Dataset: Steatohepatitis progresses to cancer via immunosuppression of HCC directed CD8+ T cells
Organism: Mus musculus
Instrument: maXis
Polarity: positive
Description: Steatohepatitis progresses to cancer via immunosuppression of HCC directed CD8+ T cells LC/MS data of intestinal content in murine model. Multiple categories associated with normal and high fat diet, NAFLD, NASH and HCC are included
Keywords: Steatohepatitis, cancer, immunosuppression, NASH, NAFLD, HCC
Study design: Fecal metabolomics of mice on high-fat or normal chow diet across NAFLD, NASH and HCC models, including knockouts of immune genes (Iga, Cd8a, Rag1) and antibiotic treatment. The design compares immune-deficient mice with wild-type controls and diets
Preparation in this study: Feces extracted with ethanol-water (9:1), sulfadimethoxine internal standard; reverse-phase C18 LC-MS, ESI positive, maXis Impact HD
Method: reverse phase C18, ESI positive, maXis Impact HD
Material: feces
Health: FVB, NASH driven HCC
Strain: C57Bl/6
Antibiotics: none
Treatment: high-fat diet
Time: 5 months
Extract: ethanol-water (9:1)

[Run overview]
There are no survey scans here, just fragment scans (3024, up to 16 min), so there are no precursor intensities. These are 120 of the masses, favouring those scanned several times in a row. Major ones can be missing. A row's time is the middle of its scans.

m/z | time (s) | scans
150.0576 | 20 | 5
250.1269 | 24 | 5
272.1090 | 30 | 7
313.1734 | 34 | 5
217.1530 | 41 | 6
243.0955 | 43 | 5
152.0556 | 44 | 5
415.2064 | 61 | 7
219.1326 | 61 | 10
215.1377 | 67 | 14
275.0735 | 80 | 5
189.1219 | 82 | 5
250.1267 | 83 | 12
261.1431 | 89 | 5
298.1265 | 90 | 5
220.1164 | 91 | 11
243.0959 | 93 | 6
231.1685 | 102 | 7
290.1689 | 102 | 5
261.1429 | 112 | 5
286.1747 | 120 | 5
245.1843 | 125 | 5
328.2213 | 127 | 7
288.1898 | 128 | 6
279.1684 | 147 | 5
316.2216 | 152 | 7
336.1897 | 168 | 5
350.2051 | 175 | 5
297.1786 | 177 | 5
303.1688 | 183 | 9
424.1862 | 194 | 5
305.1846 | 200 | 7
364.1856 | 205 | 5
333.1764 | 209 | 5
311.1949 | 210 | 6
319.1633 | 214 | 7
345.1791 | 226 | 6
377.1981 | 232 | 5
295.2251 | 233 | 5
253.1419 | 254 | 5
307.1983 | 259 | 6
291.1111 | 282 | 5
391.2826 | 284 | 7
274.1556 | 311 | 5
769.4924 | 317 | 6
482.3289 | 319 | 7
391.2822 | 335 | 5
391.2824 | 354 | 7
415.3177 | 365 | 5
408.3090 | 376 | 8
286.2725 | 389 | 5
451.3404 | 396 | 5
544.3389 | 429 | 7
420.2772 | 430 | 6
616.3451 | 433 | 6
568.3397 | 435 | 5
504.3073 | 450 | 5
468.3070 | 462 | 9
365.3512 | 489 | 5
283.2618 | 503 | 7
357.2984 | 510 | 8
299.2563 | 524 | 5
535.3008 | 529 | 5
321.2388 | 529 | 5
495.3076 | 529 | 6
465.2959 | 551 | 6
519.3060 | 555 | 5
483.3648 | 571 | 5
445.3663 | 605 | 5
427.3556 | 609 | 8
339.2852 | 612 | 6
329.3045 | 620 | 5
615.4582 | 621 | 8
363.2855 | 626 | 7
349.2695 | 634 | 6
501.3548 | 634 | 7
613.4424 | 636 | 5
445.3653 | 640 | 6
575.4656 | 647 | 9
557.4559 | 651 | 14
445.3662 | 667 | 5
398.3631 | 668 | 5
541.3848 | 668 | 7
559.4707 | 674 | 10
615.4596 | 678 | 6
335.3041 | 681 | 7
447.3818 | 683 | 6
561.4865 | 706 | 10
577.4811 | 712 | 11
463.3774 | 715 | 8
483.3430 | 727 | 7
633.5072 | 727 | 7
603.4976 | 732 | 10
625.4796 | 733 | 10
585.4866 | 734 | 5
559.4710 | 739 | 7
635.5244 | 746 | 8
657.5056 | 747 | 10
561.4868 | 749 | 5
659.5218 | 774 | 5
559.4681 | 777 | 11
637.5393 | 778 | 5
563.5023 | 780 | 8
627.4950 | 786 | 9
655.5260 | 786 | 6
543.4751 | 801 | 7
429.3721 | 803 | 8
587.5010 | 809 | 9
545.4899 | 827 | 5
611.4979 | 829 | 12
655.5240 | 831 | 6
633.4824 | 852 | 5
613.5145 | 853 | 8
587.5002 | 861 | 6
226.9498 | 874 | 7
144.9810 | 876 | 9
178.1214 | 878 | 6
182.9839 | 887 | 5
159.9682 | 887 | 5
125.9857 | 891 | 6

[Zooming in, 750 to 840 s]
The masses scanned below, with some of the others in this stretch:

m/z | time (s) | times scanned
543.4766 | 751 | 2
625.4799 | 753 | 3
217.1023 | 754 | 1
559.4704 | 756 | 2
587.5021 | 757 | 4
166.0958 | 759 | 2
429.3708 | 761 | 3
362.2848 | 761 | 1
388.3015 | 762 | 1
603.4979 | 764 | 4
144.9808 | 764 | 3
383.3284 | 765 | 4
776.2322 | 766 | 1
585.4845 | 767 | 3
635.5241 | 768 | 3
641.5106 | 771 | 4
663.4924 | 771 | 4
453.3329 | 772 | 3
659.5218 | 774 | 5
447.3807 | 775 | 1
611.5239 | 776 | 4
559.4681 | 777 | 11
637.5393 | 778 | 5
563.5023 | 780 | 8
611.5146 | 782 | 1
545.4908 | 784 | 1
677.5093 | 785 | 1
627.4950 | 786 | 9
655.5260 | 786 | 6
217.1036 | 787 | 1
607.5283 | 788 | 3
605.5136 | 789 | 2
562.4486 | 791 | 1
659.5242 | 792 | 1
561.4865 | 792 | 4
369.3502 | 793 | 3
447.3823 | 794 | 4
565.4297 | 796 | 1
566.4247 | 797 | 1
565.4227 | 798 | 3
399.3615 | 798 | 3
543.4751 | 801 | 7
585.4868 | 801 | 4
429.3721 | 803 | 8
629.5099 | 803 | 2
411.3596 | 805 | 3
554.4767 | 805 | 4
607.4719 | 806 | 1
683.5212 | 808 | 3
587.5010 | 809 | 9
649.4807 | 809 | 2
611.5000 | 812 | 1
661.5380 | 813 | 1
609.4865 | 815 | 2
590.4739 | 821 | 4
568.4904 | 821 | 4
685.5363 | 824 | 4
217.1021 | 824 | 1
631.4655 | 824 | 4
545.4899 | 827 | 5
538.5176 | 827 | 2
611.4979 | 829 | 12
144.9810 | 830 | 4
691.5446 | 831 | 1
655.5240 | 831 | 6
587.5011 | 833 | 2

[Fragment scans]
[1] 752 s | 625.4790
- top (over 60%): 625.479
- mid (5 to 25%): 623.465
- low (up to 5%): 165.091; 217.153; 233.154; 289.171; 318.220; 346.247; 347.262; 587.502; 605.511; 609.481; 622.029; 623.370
Ion formula probably C38H66NaO5+. Another ion of the same compound would help confirm this.

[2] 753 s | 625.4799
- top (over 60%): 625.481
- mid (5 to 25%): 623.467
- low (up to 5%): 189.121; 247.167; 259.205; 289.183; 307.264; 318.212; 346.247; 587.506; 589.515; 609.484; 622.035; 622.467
Ion formula probably C38H66NaO5+. Another ion of the same compound would help confirm this.

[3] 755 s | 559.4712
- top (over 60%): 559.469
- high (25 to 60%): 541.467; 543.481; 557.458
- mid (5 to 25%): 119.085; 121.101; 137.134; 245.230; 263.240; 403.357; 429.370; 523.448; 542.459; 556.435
Ion formula probably C36H63O4+.

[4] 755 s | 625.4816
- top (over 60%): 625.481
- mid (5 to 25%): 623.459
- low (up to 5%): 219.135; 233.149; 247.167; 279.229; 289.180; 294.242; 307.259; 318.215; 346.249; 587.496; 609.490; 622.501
Ion formula probably C38H66NaO5+. Another ion of the same compound would help confirm this.

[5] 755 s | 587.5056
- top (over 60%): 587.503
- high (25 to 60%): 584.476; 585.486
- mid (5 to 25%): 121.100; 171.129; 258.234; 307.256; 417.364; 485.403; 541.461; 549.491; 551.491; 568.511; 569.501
Ion formula probably C38H67O4+. A better scan would help confirm this.

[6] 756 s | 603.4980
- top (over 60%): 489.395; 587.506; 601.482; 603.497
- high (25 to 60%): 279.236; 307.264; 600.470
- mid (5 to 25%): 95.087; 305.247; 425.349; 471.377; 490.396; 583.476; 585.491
Ion formula probably C38H67O5+.

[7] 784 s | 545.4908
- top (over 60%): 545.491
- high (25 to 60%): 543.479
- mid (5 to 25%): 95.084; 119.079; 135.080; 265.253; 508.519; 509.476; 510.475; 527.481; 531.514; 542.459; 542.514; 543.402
Ion formula probably C36H65O3+.

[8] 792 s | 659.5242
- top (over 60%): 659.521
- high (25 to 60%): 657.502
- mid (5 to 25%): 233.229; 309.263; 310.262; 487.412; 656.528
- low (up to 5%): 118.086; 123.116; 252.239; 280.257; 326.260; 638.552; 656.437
Ion formula probably C39H72NaO6+. Another ion of the same compound would help confirm this.

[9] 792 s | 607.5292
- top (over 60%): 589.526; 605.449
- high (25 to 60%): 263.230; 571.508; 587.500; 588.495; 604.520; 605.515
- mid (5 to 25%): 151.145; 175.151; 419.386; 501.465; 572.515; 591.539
Ion formula probably C38H71O5+.

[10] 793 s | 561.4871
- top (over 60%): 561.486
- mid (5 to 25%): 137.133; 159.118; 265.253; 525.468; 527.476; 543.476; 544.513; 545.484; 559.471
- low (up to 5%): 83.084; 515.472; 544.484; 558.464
Ion formula probably C36H65O4+.

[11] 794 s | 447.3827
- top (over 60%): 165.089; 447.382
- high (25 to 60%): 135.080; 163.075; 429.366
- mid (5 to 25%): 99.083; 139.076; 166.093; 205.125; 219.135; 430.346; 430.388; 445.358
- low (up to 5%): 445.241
Composition C29H51O3+; not identified further. A better scan would help confirm this.
Structure candidates for C29H50O3 [M+H]+, most likely first:
Tocopherylquinone, CC1=C(C)C(=O)C(CCC(C)(O)CCCC(C)CCCC(C)CCCC(C)C)=C(C)C1=O, p=20%
Cc1c(O)c(C)c2c(c1CO)OC(C)(CCCC(C)CCCC(C)CCCC(C)C)CC2, p=11%
Cc1c(C)c2c(c(C)c1O)CCC(C)(CCCC(C)CC(O)CC(C)CCCC(C)C)O2, p=8%
13-hydroxy-alpha-tocopherol, Cc1c(C)c2c(c(C)c1O)CCC(C)(CCCC(C)CCCC(C)CCCC(C)CO)O2, p=7%
Cc1c(C)c2c(c(C)c1O)CCC(C)(CCCCCCCCCCCCCCCCO)O2, p=6%
something else, p=48%
Peaks:
135.080 = C9H11O+
163.075 = C10H11O2+
165.089 = C10H13O2+
219.135 = C14H19O2+
447.382 = C29H51O3+ (precursor)

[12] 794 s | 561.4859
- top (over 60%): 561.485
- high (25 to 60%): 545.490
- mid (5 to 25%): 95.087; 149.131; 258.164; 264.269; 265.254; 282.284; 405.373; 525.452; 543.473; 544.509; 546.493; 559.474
Ion formula probably C36H65O4+.

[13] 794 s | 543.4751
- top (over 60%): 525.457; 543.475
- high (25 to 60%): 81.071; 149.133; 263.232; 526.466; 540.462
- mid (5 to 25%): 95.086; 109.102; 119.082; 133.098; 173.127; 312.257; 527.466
Ion formula probably C36H63O3+. A better scan would help confirm this.

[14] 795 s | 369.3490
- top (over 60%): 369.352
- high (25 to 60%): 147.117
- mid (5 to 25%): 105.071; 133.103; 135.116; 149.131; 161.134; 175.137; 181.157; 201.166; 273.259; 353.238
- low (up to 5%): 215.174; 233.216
Ion formula probably C27H45+.

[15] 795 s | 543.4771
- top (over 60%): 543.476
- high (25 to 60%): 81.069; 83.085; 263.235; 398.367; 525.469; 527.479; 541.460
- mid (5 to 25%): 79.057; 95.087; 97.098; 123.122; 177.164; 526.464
Ion formula probably C36H63O3+. A better scan would help confirm this.

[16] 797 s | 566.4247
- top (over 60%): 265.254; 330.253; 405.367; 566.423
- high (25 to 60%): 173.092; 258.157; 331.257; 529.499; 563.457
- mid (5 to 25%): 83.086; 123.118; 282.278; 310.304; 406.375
Ion formula probably C30H56N5O5+. The call may need more than this one scan.
Structure candidates for C30H55N5O5 [M+H]+, most likely first:
O=C1CCCCCNC(=O)CCCCCNC(=O)CCCCCNC(=O)CCCCCNC(=O)CCCCCN1, p=24%
something else, p=76%
Peaks:
83.086 = C6H11+
123.118 = C9H15+
173.092 = C7H13N2O3+
265.254 = C18H33O+
282.278 = C18H36NO+
330.253 = C20H32N3O+
566.423 = C30H56N5O5+ (precursor)

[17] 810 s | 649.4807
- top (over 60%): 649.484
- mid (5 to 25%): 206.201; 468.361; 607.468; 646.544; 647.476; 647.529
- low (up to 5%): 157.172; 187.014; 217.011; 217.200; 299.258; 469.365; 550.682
Neutral losses: C2H2O to 607.468. Formula: undetermined. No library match.

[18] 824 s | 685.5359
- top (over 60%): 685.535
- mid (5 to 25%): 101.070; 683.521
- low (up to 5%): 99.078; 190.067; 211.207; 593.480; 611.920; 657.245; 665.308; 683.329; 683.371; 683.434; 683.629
Fragments with one fitting formula: 101.070 C4H9N2O+. Formula: undetermined. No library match.

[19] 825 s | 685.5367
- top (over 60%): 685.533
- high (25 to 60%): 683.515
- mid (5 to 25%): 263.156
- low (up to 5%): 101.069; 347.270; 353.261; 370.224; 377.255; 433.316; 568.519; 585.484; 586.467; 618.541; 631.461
Fragments with one fitting formula: 101.069 C4H9N2O+. Formula: undetermined. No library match.

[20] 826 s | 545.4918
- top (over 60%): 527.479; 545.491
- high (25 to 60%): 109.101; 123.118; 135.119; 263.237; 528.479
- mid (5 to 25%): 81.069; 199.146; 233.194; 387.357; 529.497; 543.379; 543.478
Ion formula probably C36H65O3+.

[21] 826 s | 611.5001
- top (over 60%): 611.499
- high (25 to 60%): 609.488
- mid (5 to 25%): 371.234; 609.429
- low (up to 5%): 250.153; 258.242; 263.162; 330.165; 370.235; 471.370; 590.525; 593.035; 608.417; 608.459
Ion formula probably C40H67O4+. A better scan would help confirm this.

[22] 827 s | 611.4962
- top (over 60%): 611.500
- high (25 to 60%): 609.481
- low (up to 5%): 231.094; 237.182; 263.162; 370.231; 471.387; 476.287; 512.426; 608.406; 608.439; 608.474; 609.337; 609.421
Ion formula probably C40H67O4+. A better scan would help confirm this.

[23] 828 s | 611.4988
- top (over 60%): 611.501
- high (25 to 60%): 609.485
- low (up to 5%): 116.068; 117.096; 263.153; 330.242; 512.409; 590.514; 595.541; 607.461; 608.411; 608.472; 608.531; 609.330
Ion formula probably C40H67O4+. A better scan would help confirm this.

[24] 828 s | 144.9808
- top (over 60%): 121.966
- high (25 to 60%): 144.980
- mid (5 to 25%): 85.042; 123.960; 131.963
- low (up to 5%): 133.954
Likely inorganic or metal-containing ion.

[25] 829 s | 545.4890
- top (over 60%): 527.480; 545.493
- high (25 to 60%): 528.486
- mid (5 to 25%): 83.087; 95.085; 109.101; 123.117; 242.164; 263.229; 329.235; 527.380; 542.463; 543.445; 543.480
Neutral losses: H2O to 527.480. Candidate ion formulas, none certain: C36H65O3+ 0.80; C31H65N2O5+ 0.17. If right, neutral C36H64O3, [M+H]+. Under C36H65O3+: assigned ions: 527.480 C36H63O2+, 123.117 C9H15+, 109.101 C8H13+, 95.085 C7H11+. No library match.

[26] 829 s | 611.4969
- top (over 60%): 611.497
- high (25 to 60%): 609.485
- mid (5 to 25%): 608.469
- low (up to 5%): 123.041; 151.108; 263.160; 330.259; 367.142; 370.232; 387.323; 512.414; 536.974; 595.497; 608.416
Ion formula probably C40H67O4+. A better scan would help confirm this.

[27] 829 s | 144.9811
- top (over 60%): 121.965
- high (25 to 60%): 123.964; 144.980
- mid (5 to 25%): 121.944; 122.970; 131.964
Likely inorganic or metal-containing ion.

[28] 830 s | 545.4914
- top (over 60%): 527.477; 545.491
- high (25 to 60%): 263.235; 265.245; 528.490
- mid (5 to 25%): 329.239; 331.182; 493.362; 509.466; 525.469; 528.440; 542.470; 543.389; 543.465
Formula: undetermined. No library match.

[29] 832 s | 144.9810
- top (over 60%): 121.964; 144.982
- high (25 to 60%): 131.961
Likely inorganic or metal-containing ion.

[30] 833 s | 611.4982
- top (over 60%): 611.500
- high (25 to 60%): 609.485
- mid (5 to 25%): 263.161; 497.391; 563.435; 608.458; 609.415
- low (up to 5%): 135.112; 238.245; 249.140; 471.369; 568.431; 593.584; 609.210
Ion formula probably C40H67O4+. A better scan would help confirm this.

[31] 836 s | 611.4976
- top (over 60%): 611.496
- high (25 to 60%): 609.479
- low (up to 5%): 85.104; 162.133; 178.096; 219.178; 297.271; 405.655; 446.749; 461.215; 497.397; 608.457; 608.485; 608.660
Ion formula probably C40H67O4+. A better scan would help confirm this.

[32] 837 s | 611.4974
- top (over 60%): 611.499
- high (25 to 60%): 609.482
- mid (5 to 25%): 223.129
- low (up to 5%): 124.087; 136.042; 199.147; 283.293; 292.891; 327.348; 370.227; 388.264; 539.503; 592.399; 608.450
Ion formula probably C40H67O4+. A better scan would help confirm this.

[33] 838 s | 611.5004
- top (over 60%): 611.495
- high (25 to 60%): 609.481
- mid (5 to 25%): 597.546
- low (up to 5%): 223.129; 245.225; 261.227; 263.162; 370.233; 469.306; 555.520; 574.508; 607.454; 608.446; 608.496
Ion formula probably C40H67O4+. A better scan would help confirm this.

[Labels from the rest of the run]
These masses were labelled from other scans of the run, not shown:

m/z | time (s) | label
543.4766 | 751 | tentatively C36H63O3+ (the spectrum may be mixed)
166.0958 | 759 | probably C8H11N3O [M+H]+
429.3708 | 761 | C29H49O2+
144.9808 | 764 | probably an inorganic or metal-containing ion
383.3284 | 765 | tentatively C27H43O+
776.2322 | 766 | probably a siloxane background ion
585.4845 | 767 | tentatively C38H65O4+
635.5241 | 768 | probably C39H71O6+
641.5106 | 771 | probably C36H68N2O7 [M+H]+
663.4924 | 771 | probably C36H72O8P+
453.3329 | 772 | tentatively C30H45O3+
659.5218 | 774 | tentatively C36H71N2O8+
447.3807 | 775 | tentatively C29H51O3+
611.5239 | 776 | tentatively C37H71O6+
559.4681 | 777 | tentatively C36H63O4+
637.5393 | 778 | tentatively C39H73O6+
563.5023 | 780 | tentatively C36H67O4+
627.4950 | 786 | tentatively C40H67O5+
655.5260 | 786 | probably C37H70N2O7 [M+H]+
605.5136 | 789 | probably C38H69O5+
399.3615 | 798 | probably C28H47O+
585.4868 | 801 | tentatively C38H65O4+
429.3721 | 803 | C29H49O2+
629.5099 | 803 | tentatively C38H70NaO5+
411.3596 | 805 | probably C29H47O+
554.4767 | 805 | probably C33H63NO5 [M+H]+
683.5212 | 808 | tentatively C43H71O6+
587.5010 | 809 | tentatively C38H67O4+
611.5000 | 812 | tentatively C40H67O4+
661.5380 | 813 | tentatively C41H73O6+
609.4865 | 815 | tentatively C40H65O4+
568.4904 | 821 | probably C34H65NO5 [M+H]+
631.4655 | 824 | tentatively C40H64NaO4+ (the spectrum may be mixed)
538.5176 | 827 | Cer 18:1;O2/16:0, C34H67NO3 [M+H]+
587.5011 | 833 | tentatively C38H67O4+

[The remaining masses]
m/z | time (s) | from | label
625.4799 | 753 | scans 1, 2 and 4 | tentatively C38H66NaO5+
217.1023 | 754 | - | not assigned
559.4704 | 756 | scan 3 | tentatively C36H63O4+
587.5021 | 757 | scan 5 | tentatively C38H67O4+
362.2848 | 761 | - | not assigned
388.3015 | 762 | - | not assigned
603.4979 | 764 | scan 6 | tentatively C38H67O5+
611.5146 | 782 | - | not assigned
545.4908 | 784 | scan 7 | tentatively C36H65O3+
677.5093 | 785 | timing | probably [M+Na]+ of the molecule that gives 655.5260 (C37H70N2O7)
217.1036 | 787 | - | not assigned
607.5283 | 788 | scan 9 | tentatively C38H71O5+
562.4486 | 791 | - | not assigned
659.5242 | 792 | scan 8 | tentatively C39H72NaO6+
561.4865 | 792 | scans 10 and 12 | tentatively C36H65O4+
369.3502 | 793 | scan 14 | tentatively C27H45+
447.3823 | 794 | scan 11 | probably C29H51O3+
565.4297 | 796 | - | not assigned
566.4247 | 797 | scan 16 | tentatively C30H56N5O5+
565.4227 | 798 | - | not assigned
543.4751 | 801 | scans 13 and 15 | tentatively C36H63O3+
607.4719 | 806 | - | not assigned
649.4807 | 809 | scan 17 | not assigned
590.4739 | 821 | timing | probably [M+Na]+ of the molecule that gives 568.4904 (C34H65NO5)
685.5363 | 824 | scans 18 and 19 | not assigned
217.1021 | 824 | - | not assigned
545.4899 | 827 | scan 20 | tentatively C36H65O3+
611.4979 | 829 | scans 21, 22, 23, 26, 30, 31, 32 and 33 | tentatively C40H67O4+
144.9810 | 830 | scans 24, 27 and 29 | probably an inorganic or metal-containing ion
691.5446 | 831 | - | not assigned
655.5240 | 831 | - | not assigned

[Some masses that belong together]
- At 786 s, 2 masses probably come from one molecule, C37H70N2O7: 655.5260 [M+H]+ and 677.5093 [M+Na]+.
- At 821 s, 2 masses probably come from one molecule, C34H65NO5: 568.4904 [M+H]+ and 590.4739 [M+Na]+.